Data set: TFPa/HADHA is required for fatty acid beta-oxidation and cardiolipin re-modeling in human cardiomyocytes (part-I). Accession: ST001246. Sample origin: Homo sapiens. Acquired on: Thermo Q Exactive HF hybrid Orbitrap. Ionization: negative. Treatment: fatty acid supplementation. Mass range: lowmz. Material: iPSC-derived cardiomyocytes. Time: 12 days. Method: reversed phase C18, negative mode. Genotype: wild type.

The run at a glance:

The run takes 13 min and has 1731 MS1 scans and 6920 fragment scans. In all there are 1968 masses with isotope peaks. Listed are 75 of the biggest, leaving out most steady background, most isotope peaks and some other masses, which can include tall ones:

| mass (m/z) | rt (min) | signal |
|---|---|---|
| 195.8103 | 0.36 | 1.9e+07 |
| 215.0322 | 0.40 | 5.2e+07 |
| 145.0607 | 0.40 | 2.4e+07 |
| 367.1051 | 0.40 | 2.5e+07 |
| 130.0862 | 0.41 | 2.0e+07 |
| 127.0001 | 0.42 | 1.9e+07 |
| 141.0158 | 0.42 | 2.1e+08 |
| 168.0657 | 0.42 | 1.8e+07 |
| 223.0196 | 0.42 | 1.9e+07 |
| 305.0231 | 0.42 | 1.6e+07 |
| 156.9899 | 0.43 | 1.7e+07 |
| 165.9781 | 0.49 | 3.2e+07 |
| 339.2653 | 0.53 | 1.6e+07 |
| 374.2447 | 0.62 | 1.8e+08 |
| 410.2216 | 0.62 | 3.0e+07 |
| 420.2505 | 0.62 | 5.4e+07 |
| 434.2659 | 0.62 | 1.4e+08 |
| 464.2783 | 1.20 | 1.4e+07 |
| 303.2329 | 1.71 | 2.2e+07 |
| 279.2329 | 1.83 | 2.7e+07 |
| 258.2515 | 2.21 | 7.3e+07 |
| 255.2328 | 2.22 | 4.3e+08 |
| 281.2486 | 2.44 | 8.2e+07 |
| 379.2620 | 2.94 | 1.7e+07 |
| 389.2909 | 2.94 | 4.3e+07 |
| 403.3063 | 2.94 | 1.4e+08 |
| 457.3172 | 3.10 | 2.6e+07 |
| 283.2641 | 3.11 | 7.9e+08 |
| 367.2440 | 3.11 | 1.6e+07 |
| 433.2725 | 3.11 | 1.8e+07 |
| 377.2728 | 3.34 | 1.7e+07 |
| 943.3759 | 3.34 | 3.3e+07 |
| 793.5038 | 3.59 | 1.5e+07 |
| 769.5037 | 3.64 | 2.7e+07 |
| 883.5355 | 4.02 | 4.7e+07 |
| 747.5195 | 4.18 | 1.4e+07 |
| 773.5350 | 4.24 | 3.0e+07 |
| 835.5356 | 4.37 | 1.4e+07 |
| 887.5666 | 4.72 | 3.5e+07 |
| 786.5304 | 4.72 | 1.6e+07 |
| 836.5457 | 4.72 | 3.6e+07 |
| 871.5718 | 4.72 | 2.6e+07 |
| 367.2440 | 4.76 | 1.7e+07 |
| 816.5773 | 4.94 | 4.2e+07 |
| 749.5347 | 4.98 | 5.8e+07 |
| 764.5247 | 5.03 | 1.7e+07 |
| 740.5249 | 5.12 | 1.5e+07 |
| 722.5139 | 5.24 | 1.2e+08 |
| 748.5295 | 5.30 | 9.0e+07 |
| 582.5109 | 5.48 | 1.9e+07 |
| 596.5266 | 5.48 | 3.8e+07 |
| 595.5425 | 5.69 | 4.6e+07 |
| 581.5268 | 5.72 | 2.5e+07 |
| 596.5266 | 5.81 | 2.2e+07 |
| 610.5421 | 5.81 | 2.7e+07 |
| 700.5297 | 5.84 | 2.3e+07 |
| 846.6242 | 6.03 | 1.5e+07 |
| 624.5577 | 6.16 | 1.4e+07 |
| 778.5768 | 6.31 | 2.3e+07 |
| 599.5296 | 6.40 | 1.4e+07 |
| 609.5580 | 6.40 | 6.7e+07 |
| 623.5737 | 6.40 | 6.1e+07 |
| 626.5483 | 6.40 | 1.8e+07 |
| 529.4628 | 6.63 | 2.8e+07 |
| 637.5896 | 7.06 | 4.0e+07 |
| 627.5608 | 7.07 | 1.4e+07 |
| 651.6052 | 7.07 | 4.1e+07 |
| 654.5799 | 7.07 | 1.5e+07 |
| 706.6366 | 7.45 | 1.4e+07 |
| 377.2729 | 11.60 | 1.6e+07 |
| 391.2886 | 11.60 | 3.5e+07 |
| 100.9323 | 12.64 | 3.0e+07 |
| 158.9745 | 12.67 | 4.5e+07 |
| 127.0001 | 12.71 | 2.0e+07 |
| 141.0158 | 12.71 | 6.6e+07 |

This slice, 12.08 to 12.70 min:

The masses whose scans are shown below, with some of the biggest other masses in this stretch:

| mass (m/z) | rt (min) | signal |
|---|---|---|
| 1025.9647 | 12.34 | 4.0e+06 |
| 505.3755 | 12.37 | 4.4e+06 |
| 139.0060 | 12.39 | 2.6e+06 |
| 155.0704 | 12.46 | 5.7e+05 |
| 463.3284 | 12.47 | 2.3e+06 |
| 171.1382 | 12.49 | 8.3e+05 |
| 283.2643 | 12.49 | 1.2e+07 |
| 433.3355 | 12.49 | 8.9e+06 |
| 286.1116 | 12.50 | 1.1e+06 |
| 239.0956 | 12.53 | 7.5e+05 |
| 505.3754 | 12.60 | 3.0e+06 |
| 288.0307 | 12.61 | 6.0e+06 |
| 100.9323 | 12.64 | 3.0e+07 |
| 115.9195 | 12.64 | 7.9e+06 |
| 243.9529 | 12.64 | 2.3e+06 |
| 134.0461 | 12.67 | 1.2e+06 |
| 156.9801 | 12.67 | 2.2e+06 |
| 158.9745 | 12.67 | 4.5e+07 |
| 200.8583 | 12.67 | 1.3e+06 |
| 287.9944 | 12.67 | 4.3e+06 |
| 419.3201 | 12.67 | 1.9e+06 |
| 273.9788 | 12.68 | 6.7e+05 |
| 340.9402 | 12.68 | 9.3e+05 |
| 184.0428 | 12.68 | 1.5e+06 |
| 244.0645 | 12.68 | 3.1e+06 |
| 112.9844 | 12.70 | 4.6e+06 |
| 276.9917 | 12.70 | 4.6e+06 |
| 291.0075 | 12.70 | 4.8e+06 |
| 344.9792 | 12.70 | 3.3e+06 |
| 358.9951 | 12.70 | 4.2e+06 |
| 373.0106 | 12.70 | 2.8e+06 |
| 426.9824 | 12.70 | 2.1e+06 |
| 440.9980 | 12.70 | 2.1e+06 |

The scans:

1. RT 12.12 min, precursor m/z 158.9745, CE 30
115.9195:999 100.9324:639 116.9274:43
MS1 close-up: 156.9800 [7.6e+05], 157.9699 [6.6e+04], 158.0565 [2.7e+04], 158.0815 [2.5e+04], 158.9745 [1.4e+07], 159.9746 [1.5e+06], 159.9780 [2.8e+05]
Likely inorganic or metal-containing ion. (p = 0.80)

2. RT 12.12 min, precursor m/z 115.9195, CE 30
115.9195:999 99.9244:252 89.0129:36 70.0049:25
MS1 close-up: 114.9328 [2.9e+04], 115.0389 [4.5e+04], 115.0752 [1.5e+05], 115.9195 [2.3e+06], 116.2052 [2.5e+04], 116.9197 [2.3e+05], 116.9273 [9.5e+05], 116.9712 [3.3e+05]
Likely inorganic or metal-containing ion. This scan alone may not settle the call. (p = 0.78)

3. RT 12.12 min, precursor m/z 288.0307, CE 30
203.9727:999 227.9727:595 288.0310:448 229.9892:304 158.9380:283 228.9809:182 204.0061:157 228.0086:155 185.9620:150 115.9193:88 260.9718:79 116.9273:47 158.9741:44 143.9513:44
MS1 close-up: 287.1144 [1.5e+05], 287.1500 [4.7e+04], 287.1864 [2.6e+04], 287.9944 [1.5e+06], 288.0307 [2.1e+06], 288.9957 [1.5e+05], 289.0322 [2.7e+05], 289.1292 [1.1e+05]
Likely inorganic or metal-containing ion. (p = 0.80)

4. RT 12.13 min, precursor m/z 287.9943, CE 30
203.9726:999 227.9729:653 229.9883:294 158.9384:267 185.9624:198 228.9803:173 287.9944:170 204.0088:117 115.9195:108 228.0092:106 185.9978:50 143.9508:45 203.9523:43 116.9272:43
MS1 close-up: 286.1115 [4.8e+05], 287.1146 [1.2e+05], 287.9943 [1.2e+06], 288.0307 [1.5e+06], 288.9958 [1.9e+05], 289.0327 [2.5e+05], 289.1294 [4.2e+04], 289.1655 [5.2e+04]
Likely inorganic or metal-containing ion. (p = 0.80) The spectrum may be mixed.

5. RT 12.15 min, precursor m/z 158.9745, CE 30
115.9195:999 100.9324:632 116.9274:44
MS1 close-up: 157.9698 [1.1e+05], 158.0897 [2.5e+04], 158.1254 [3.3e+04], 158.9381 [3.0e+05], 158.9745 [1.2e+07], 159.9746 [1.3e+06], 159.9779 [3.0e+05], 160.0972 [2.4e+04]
Likely inorganic or metal-containing ion. (p = 0.80)

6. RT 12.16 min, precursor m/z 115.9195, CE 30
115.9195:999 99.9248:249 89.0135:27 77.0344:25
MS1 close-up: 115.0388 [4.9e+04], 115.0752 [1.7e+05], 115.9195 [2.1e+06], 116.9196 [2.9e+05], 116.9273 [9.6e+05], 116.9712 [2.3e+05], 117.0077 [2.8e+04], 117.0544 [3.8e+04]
Likely inorganic or metal-containing ion. This scan alone may not settle the call. (p = 0.78)

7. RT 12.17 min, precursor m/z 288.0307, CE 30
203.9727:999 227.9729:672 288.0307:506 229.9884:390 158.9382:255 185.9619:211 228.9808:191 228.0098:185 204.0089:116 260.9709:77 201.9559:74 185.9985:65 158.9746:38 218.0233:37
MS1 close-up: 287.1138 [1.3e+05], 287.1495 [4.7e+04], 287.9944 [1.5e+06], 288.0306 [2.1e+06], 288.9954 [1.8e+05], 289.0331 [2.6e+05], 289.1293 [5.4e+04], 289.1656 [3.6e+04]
Likely inorganic or metal-containing ion. (p = 0.80)

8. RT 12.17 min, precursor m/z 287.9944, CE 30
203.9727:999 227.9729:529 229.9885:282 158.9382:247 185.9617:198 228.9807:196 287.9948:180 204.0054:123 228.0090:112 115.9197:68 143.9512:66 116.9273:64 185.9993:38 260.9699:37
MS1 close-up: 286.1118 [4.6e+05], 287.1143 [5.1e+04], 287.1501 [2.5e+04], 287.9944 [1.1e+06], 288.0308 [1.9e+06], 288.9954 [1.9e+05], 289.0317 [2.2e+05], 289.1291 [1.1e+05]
Likely inorganic or metal-containing ion. (p = 0.80) The spectrum may be mixed.

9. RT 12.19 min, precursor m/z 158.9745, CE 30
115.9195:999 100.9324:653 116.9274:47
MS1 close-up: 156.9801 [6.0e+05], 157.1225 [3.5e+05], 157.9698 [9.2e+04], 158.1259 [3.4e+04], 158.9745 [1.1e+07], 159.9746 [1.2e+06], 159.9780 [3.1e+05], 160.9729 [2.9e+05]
Likely inorganic or metal-containing ion. (p = 0.80)

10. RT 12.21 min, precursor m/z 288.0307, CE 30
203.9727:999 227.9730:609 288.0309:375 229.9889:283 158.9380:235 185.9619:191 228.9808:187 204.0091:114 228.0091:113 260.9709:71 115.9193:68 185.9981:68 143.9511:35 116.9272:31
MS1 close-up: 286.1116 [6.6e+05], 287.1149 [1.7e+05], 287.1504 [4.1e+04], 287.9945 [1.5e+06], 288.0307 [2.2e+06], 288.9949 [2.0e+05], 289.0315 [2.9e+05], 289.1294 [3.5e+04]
Likely inorganic or metal-containing ion. (p = 0.80)

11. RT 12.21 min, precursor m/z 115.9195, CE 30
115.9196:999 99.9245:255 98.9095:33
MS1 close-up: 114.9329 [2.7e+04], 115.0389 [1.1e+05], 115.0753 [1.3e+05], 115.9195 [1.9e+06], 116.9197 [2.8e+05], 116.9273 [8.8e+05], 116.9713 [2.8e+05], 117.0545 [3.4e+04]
Likely inorganic or metal-containing ion. This scan alone may not settle the call. (p = 0.78)

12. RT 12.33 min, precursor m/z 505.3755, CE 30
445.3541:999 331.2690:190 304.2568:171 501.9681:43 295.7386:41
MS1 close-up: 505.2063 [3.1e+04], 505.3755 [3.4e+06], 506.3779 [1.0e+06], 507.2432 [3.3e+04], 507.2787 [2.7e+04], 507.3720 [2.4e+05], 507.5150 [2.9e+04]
Ion formula C27H53O8-; adduct and structure open. (p = 0.95).
Assigned peaks: 445.3541 = C25H49O6-

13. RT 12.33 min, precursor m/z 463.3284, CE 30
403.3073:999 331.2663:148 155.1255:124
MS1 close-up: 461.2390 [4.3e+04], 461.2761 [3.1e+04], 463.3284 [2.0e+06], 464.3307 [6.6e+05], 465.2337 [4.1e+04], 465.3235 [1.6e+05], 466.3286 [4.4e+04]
Ion formula C24H47O8-; adduct and structure open. (p = 0.91).
Assigned peaks: 403.3073 = C22H43O6-

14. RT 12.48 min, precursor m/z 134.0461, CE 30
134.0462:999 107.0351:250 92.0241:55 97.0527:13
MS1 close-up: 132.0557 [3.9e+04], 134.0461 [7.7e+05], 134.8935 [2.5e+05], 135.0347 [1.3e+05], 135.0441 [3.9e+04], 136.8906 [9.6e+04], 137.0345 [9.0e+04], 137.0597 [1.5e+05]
Ion formula C4H8NO4-; adduct and structure open. (p = 0.94).
Assigned peaks: 107.0351 = C3H7O4-; 134.0462 = precursor

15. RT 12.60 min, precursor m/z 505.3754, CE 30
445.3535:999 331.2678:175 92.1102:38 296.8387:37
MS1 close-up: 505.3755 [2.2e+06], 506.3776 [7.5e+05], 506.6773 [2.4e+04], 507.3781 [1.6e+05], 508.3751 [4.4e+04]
Ion formula C27H53O8-; adduct and structure open. (p = 0.91).
Assigned peaks: 445.3535 = C25H49O6-

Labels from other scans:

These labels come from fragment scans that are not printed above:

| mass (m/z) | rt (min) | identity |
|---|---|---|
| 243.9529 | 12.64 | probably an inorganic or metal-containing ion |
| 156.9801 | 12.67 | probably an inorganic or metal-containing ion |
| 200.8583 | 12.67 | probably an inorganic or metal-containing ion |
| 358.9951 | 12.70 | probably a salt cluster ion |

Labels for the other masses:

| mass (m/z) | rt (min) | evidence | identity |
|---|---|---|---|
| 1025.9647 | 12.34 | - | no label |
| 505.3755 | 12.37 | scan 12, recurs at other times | C27H53O8- (perhaps background, or a peak's tail) |
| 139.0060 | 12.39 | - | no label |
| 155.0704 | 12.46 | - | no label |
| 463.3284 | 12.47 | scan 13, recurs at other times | C24H47O8- (perhaps background, or a peak's tail) |
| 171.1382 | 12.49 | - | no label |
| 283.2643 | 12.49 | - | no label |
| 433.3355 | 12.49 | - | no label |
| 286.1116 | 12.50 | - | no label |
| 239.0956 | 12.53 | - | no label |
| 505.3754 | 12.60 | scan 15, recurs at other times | C27H53O8- (perhaps background, or a peak's tail) |
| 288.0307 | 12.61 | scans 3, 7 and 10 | probably an inorganic or metal-containing ion |
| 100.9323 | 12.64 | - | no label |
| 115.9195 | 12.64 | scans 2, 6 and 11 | probably an inorganic or metal-containing ion |
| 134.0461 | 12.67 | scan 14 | C4H8NO4- |
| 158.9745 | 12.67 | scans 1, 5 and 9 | probably an inorganic or metal-containing ion |
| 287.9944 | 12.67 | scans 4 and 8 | probably an inorganic or metal-containing ion |
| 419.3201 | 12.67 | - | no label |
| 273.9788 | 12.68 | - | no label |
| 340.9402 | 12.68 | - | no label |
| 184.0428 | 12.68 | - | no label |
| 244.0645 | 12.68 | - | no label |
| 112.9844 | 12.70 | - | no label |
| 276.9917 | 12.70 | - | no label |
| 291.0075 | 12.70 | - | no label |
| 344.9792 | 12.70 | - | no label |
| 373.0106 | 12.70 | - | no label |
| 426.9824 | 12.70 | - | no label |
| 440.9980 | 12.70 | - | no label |